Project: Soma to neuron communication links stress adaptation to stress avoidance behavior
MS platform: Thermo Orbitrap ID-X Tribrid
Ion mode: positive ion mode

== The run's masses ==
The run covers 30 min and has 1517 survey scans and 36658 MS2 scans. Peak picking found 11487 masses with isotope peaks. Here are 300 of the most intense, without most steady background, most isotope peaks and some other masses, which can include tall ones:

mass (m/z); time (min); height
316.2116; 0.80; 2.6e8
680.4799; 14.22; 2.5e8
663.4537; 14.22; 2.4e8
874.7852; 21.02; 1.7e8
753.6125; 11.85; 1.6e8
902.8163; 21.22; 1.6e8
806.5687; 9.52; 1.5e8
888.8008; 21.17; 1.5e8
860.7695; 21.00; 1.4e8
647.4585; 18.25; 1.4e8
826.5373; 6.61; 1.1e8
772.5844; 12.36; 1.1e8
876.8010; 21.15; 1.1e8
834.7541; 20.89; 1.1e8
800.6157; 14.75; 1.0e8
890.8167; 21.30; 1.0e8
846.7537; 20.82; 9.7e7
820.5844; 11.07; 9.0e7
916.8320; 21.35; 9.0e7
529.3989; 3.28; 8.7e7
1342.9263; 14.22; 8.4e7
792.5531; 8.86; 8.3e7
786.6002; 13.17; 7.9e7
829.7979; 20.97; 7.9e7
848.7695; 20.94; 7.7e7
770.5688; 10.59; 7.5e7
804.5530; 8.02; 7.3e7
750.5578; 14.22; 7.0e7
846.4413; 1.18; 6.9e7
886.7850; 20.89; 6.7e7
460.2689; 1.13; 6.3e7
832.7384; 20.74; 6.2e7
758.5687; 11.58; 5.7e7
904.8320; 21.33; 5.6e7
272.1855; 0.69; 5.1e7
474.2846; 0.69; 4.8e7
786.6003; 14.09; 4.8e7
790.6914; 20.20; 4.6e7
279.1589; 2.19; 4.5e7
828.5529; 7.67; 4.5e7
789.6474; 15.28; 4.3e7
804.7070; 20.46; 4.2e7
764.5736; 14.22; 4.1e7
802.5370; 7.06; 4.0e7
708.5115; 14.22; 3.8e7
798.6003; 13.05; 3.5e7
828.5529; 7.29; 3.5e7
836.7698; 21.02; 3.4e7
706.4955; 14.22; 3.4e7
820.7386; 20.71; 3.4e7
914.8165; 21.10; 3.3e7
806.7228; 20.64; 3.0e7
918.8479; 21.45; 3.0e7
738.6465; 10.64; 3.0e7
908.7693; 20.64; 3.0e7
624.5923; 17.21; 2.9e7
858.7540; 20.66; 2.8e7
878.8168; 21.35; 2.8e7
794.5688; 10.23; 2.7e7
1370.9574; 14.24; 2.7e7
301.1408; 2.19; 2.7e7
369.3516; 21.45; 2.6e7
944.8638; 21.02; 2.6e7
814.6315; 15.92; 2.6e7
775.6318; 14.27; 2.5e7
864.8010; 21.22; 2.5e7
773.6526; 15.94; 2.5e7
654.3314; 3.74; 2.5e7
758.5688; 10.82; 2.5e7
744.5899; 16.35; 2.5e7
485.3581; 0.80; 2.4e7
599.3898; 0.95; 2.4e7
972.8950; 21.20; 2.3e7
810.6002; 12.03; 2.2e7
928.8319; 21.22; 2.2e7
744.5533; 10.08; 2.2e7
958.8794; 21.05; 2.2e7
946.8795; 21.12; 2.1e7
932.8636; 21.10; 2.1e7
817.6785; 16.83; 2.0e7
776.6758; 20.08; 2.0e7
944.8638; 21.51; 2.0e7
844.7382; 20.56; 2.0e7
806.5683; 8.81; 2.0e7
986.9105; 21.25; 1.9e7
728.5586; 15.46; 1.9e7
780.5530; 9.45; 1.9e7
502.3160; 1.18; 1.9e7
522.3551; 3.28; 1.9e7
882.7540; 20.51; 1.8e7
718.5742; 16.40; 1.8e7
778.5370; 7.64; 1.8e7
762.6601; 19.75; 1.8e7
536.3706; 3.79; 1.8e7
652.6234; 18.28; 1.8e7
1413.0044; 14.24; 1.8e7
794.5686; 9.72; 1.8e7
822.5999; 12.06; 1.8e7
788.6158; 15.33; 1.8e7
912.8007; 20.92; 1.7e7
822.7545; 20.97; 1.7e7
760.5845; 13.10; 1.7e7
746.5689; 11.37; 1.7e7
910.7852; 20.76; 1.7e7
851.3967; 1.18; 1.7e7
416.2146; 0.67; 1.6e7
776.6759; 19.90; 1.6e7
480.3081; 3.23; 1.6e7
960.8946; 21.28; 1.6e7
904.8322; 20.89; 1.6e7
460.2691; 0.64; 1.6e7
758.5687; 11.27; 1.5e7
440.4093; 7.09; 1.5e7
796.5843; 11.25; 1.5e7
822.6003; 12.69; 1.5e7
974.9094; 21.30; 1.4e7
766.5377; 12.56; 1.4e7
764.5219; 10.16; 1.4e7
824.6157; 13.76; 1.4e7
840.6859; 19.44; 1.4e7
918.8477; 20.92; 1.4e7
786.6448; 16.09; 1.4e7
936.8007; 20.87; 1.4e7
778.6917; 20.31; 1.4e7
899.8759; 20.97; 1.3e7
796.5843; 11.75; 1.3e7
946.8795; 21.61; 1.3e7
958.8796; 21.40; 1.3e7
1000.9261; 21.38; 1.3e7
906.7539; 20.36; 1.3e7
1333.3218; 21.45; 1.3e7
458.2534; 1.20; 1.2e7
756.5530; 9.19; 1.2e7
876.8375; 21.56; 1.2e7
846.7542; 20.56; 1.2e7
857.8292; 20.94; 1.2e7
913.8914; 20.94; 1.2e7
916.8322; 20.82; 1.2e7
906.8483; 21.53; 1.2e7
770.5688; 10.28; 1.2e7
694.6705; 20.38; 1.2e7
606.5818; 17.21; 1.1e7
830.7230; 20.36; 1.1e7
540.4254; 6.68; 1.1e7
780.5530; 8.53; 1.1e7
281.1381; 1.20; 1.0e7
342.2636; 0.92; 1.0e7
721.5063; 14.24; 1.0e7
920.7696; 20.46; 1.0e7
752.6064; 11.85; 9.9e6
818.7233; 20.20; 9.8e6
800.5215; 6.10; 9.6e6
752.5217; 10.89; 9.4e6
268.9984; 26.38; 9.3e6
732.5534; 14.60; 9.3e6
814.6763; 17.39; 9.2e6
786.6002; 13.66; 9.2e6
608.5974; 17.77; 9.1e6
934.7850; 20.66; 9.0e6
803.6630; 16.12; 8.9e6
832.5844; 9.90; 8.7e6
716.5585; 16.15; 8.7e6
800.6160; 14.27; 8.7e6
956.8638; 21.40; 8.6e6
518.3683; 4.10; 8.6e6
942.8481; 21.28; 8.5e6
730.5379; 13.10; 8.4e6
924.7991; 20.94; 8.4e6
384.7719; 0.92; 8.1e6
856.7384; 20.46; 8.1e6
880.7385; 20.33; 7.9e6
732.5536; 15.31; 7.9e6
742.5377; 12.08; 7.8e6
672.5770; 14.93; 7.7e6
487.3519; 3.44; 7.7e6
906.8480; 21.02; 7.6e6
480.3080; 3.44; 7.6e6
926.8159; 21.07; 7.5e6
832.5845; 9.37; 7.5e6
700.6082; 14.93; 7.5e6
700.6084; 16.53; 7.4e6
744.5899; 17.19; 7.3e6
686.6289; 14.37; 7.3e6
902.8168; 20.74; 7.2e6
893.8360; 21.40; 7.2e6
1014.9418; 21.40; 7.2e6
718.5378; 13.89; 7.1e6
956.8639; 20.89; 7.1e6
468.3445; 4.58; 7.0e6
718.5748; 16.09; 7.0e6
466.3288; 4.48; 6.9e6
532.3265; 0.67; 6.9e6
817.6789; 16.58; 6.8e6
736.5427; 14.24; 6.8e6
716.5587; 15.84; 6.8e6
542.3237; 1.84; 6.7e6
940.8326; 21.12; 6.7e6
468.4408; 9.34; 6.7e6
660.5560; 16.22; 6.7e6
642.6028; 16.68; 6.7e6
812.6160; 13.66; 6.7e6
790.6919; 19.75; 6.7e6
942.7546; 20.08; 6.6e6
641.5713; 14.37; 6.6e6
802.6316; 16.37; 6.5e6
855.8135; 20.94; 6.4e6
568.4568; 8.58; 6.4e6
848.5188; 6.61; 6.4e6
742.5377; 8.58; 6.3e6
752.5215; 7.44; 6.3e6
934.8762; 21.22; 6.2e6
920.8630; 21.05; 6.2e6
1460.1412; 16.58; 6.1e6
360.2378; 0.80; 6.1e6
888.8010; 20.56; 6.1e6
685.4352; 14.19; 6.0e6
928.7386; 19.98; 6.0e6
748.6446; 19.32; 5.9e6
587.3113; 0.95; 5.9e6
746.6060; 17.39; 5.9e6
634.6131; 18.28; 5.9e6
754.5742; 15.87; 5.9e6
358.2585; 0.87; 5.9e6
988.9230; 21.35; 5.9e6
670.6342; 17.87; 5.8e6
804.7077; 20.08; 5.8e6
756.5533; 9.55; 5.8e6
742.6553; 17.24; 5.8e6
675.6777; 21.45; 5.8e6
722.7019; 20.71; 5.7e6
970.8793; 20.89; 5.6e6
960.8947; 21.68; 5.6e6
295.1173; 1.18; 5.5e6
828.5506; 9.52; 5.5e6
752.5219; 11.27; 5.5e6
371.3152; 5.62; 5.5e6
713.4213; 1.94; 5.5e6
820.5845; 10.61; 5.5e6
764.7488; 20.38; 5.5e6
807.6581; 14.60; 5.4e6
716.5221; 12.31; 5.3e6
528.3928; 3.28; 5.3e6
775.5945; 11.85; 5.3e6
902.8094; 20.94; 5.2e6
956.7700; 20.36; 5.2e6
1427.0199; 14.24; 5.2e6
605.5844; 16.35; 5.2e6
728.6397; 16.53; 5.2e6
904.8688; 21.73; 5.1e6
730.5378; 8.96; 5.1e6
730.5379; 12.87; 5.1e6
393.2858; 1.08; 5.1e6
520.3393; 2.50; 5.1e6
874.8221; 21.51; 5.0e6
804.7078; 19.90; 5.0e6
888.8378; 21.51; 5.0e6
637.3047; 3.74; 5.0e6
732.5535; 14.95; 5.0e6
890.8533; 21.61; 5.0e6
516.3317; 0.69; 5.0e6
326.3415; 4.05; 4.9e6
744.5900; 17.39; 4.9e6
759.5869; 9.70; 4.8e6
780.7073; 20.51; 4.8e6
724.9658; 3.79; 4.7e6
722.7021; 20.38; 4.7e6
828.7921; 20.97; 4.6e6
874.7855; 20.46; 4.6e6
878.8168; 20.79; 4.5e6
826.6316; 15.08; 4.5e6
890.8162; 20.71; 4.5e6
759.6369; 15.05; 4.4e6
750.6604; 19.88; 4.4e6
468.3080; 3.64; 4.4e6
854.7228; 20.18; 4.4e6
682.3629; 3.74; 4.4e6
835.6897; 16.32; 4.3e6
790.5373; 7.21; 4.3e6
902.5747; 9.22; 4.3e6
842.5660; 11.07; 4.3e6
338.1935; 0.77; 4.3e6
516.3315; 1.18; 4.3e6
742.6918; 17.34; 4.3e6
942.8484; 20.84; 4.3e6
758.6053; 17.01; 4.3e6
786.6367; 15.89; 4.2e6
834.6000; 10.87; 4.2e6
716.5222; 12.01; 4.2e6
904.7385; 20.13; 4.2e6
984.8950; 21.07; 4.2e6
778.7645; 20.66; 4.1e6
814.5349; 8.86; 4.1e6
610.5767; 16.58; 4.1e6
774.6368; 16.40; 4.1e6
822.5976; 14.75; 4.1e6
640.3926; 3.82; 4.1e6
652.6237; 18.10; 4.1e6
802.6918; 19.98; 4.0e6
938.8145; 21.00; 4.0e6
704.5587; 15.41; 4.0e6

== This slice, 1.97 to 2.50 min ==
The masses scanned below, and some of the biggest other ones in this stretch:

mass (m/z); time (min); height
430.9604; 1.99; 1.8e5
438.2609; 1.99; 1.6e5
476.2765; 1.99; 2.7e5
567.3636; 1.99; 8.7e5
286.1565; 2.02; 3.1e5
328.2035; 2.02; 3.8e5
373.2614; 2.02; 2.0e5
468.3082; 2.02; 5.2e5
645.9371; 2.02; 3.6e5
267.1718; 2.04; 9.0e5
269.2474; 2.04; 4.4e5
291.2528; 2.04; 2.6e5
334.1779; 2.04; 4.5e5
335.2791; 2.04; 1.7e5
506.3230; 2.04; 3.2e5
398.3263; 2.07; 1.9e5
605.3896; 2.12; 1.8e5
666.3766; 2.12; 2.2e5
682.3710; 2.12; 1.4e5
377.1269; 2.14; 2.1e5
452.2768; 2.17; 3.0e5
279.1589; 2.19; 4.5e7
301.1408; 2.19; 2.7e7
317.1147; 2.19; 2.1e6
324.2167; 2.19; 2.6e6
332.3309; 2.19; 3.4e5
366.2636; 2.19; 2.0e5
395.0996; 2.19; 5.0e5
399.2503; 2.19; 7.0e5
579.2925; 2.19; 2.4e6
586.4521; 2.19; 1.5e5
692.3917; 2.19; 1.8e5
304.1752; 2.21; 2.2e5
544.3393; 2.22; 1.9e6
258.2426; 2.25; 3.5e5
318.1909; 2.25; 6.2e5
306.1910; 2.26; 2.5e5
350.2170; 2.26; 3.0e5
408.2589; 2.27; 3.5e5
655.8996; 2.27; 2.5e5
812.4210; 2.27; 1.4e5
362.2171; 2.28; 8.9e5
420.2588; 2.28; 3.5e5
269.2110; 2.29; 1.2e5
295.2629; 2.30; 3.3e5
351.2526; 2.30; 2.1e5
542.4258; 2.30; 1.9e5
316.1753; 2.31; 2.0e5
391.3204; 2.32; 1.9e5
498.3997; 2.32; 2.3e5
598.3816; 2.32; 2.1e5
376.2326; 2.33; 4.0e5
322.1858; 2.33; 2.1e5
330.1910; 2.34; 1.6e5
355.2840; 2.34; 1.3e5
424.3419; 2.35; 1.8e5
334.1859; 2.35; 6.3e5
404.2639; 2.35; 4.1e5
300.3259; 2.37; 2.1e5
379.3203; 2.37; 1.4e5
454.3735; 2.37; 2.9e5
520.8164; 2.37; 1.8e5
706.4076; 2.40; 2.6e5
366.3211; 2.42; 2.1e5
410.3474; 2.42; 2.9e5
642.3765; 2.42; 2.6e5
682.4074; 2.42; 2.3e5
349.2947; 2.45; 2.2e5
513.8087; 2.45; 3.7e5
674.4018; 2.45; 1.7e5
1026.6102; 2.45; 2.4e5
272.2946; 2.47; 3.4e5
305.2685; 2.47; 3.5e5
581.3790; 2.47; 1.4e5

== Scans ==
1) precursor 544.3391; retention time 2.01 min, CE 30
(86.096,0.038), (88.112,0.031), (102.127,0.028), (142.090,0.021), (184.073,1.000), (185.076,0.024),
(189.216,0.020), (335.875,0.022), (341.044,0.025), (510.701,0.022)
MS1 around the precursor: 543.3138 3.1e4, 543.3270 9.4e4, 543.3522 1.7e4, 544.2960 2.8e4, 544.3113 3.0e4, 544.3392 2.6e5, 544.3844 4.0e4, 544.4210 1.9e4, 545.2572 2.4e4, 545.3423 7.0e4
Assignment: A weak lead: LPC 20:4, C28H50NO7P, [M+H]+. (p = 0.52)

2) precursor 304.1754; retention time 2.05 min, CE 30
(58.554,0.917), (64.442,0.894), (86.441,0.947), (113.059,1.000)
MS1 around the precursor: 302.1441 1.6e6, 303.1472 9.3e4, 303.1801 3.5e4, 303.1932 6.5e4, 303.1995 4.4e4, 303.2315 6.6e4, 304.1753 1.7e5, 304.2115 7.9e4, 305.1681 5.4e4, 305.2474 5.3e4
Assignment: Ion formula probably C14H26NO6+. A better scan would help confirm this. Much of the strong signal is not assigned to this ion.

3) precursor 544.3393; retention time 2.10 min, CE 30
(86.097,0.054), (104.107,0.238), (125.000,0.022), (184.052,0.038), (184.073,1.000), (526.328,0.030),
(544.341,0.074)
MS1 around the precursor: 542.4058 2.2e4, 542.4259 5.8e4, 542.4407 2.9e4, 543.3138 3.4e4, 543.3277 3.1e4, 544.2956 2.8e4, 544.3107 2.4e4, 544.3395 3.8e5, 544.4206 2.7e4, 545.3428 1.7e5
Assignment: lysophosphatidylcholine; LPC 20:4; C28H50NO7P; [M+H]+.

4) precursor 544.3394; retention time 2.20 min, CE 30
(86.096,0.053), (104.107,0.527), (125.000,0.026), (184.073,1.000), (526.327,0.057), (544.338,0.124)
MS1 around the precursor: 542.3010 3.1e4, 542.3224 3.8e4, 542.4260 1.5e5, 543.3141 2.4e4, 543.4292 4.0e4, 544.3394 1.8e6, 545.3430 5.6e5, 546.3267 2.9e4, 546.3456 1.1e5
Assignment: Fragments are those of a lysophosphatidylcholine. Mass fits LPC 20:4, C28H50NO7P, as [M+H]+.

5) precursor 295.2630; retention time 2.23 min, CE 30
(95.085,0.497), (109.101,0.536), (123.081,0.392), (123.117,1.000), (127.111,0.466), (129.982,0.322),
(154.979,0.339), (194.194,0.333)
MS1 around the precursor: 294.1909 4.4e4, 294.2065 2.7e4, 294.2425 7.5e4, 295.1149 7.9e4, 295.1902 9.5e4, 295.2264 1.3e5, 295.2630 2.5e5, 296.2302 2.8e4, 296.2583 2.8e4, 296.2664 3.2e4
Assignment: Ion formula C19H35O2+; adduct and structure open. (p = 0.99)

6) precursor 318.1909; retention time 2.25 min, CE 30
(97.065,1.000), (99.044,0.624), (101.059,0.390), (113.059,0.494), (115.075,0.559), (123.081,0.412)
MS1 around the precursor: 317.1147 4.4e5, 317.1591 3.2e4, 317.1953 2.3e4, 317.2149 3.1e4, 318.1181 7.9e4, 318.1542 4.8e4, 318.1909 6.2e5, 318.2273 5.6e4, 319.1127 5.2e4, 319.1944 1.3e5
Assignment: Ion formula probably C15H28NO6+. (p = 0.87)

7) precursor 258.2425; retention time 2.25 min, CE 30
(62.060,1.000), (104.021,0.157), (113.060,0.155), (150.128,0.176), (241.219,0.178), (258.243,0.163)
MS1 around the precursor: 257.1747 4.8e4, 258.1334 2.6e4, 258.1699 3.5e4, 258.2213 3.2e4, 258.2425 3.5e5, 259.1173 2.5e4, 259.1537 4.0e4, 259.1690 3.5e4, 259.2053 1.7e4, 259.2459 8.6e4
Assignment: NAE 13:0, C15H31NO2, [M+H]+; N-acylethanolamine by its class-specific fragments.

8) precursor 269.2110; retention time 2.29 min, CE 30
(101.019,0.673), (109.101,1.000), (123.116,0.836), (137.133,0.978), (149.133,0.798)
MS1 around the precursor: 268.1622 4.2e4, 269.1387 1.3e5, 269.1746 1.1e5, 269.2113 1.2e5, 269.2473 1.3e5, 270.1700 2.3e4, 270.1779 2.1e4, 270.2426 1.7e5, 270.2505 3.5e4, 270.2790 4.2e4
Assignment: Ion formula C16H29O3+; adduct and structure open. (p = 0.99)

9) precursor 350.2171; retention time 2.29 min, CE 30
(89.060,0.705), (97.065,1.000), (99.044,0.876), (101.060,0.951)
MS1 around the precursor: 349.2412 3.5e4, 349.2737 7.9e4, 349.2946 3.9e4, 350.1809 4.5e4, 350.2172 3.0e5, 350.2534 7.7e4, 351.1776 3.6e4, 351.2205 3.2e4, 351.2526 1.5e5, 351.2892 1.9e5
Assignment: Ion formula C16H32NO7+; adduct and structure open. (p = 0.95)

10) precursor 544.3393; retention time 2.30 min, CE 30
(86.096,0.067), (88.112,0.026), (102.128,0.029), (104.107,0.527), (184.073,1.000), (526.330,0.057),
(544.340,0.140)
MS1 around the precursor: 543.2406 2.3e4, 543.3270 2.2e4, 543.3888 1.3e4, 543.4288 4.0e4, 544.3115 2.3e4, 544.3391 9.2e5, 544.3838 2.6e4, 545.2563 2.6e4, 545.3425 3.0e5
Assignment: Fragments are those of a lysophosphatidylcholine. Mass fits LPC 20:4, C28H50NO7P, as [M+H]+. The chain is known only by its carbons and double bonds.

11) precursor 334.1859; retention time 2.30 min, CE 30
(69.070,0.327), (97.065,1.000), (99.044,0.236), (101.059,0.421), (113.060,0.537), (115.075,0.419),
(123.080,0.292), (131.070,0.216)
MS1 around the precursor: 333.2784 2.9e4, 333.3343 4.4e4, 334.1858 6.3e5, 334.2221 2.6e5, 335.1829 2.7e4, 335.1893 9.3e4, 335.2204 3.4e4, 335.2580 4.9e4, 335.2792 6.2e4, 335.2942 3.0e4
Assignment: Ion formula C15H28NO7+; adduct and structure open. (p = 0.97)

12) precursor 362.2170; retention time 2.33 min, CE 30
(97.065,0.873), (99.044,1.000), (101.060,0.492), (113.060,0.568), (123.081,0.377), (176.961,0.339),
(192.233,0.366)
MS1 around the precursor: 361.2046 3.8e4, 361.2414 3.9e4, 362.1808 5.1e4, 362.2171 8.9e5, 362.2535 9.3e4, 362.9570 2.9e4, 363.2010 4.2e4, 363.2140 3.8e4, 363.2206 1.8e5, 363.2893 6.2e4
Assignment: Ion formula C17H32NO7+; adduct and structure open. (p = 0.97).
Chance of each structure for C17H28O7 [M+NH4]+: [6-oxo-6-(2-prop-2-enoyloxyethoxy)hexyl] 6-hydroxyhexanoate, C=CC(=O)OCCOC(=O)CCCCCOC(=O)CCCCCO 11%; C=CC(=O)OCCCOC(C1COC(C)(C)O1)C1COC(C)(C)O1 4%; other 85%

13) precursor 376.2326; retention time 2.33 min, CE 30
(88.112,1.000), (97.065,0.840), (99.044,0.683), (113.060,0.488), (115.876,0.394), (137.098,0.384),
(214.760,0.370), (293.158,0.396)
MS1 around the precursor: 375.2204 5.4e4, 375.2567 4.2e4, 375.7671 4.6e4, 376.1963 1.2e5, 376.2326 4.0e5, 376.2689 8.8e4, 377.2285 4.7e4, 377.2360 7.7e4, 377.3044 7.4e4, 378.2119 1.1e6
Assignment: Ion formula probably C18H34NO7+. (p = 0.71)

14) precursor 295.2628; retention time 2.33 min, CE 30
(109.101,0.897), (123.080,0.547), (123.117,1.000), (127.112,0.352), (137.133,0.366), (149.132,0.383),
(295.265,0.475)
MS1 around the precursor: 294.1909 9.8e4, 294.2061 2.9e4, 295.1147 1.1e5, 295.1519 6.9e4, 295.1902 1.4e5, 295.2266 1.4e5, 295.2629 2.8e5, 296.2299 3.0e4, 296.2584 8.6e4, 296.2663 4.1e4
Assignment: Ion formula C19H35O2+; adduct and structure open. (p = 0.99)

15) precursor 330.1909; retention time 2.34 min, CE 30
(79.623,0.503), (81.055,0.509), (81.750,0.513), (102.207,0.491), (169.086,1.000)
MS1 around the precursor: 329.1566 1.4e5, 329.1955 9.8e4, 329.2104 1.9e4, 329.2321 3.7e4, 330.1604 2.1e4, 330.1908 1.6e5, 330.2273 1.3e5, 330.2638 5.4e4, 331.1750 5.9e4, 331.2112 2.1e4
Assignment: Ion formula probably C16H28NO6+. A better scan would help confirm this. The spectrum may be mixed.

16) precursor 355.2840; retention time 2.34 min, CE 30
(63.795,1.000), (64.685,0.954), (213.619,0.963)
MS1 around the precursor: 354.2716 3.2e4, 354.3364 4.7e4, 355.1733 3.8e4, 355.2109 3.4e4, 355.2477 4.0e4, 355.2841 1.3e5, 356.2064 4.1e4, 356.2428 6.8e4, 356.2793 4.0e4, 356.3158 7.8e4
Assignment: Ion formula probably C21H39O4+. A better scan would help confirm this. Much of the strong signal is not assigned to this ion. The spectrum may be mixed.

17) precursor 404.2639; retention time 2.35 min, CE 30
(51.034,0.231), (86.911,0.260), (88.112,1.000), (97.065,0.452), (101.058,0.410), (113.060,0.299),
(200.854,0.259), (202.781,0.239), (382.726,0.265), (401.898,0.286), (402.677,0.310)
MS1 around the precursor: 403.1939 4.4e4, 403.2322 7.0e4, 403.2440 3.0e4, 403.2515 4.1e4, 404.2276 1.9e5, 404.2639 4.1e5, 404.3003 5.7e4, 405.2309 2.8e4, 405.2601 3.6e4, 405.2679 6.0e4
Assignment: Ion formula probably C20H38NO7+. A better scan would help confirm this.

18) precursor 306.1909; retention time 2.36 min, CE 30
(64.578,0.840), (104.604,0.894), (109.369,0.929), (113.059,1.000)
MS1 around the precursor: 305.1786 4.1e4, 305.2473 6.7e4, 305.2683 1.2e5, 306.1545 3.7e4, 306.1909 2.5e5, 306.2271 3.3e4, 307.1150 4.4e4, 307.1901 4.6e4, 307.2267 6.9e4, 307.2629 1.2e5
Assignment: Ion formula C14H28NO6+; adduct and structure open. A better scan would help confirm this. Much of the strong signal is not assigned to this ion.

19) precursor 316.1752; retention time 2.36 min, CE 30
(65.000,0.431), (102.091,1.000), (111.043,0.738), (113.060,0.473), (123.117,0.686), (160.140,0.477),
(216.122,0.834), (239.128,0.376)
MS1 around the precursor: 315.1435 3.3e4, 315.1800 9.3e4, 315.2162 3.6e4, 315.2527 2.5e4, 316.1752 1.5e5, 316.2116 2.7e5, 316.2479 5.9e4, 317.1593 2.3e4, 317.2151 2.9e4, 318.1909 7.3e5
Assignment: Ion formula probably C15H26NO6+. (p = 0.81) The spectrum may be mixed.

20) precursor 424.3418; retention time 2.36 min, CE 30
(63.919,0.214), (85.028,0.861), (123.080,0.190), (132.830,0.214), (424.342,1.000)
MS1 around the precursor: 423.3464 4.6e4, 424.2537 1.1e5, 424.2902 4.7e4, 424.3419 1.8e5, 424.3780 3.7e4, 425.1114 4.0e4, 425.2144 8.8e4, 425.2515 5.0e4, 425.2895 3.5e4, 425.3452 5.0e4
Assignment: Ion formula probably C25H46NO4+. (p = 0.72) Likely class: Fatty Acyls. The spectrum may be mixed.

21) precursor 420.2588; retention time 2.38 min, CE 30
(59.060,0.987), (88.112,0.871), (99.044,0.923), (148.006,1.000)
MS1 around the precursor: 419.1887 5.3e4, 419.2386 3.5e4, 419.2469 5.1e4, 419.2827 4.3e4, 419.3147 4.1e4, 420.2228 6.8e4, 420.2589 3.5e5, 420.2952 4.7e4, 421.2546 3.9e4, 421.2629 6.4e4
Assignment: Ion formula probably C20H38NO8+. A better scan would help confirm this. Much of the strong signal is not assigned to this ion.

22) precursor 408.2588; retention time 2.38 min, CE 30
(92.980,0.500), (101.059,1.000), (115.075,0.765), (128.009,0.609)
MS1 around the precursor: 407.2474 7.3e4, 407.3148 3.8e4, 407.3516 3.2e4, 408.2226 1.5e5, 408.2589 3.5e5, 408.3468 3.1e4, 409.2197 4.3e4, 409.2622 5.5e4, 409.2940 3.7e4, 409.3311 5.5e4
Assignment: Ion formula probably C19H38NO8+. A better scan would help confirm this. (p = 0.83)

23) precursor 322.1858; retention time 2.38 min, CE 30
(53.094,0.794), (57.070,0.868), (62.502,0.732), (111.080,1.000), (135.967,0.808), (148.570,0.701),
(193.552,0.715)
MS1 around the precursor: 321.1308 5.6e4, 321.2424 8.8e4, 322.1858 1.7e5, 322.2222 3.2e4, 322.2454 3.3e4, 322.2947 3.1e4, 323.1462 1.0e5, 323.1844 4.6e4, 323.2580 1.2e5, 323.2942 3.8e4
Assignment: Ion formula probably C14H28NO7+. Another ion of the same compound would help confirm this. Much of the strong signal is not assigned to this ion.

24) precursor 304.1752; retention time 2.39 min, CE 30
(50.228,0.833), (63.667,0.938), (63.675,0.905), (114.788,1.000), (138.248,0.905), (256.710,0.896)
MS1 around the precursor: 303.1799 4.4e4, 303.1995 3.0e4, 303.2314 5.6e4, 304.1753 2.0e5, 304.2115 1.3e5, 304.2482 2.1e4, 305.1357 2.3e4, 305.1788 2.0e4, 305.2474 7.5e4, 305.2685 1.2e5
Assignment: Ion formula probably C14H26NO6+. A better scan would help confirm this. Much of the strong signal is not assigned to this ion.

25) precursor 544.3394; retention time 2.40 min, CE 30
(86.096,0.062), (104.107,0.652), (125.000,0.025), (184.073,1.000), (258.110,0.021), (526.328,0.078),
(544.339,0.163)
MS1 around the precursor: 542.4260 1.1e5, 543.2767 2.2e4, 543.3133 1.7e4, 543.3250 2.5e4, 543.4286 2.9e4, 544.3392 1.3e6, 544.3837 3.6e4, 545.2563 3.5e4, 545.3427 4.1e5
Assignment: Fragments are those of a lysophosphatidylcholine. Mass fits LPC 20:4, C28H50NO7P, as [M+H]+.

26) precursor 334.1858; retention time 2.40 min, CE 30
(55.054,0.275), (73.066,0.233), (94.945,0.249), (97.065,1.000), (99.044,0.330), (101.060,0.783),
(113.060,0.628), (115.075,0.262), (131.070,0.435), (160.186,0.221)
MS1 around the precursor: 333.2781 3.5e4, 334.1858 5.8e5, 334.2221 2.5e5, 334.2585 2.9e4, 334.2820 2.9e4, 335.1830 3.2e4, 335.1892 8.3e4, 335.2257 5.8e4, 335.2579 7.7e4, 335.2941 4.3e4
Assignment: Ion formula C15H28NO7+; adduct and structure open. (p = 0.97)

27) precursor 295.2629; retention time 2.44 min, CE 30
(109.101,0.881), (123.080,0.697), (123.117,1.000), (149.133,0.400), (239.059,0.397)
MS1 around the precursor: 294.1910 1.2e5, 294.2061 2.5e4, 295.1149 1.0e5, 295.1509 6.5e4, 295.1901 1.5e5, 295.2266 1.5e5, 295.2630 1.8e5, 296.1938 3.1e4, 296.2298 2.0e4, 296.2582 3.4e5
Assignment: Ion formula C19H35O2+; adduct and structure open. (p = 0.97)

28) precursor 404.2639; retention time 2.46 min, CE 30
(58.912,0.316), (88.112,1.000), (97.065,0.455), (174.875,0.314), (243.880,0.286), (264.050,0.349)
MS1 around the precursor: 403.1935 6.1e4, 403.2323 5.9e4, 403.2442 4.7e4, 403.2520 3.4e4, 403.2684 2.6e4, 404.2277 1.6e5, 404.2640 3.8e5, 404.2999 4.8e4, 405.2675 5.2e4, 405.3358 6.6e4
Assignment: Ion formula probably C20H38NO7+. A better scan would help confirm this. (p = 0.88)

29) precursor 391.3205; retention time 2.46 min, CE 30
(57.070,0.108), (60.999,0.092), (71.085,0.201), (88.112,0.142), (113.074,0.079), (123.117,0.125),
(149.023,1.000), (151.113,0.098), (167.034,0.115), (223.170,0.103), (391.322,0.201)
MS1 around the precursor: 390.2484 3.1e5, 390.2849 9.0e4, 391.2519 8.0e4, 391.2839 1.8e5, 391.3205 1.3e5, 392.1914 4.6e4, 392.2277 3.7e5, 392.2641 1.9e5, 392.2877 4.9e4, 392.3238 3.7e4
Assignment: Ion formula probably C25H43O3+. The spectrum may be mixed.

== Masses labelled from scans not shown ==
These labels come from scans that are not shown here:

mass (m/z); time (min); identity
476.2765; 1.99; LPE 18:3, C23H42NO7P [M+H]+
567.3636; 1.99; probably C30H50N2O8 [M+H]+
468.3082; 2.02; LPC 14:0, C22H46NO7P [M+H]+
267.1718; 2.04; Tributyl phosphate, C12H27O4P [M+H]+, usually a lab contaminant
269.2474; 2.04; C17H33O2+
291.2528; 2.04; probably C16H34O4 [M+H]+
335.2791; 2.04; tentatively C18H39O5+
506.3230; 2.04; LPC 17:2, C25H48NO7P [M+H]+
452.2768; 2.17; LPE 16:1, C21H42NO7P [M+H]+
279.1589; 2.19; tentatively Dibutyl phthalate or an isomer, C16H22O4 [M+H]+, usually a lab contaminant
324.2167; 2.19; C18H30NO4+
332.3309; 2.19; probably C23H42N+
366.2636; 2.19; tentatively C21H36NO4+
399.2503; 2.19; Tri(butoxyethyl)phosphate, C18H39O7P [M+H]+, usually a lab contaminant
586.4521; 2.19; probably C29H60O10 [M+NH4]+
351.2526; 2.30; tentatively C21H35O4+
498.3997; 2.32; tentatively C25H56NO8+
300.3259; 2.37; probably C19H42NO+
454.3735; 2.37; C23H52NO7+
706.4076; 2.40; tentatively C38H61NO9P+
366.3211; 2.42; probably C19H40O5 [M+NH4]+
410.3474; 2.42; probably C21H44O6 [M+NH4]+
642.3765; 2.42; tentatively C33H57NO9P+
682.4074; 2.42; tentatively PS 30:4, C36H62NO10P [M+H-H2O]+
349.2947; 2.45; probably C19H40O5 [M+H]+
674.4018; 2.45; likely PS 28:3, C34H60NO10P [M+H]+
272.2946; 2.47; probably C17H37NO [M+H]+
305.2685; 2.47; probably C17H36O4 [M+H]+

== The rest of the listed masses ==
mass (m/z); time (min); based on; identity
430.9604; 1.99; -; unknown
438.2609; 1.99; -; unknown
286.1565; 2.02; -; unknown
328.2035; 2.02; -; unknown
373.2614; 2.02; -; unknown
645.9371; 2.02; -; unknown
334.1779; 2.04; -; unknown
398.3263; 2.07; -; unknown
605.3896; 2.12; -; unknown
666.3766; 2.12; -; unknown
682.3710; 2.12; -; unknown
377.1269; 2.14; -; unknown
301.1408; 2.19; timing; probably [M+Na]+ of the molecule that gives 279.1589 (tentatively Dibutyl phthalate or an isomer), usually a lab contaminant
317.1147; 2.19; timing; probably [M+K]+ of the molecule that gives 279.1589 (tentatively Dibutyl phthalate or an isomer), usually a lab contaminant
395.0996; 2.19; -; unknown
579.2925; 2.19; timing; probably [2M+Na]+ of the molecule that gives 279.1589 (tentatively Dibutyl phthalate or an isomer), usually a lab contaminant
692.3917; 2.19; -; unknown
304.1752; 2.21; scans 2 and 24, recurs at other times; tentatively C14H26NO6+ (the spectrum may be mixed) (perhaps background, or a peak's tail)
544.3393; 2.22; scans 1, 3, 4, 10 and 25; LPC 20:4, C28H50NO7P [M+H]+
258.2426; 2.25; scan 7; NAE 13:0, C15H31NO2 [M+H]+
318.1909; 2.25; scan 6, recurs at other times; tentatively C15H28NO6+ (perhaps background, or a peak's tail)
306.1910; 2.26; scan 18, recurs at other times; probably C14H28NO6+ (the spectrum may be mixed) (perhaps background, or a peak's tail)
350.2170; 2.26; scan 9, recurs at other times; C16H32NO7+ (perhaps background, or a peak's tail)
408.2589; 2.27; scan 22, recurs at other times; tentatively C19H38NO8+ (perhaps background, or a peak's tail)
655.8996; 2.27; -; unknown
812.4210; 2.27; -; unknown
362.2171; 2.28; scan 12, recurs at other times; C17H32NO7+ (perhaps background, or a peak's tail)
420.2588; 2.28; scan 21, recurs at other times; tentatively C20H38NO8+ (the spectrum may be mixed) (perhaps background, or a peak's tail)
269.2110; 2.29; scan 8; C16H29O3+
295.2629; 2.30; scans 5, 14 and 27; C19H35O2+
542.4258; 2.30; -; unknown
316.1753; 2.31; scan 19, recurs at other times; tentatively C15H26NO6+ (the spectrum may be mixed) (perhaps background, or a peak's tail)
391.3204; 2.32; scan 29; tentatively C25H43O3+ (the spectrum may be mixed)
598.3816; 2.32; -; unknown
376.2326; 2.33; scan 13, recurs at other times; tentatively C18H34NO7+ (perhaps background, or a peak's tail)
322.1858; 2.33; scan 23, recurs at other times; tentatively C14H28NO7+ (the spectrum may be mixed) (perhaps background, or a peak's tail)
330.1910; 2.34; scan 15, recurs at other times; tentatively C16H28NO6+ (the spectrum may be mixed) (perhaps background, or a peak's tail)
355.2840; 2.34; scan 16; tentatively C21H39O4+ (the spectrum may be mixed)
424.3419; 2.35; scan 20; tentatively C25H46NO4+ (the spectrum may be mixed)
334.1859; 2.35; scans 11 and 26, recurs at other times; C15H28NO7+ (perhaps background, or a peak's tail)
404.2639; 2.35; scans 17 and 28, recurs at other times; tentatively C20H38NO7+ (perhaps background, or a peak's tail)
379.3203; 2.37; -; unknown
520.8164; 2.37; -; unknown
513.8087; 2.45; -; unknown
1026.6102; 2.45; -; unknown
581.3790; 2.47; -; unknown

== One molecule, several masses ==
- At 2.19 min, 4 masses probably come from one molecule, tentatively Dibutyl phthalate or an isomer (C16H22O4), usually a lab contaminant: 279.1589 [M+H]+, 301.1408 [M+Na]+, 317.1147 [M+K]+ and 579.2925 [2M+Na]+.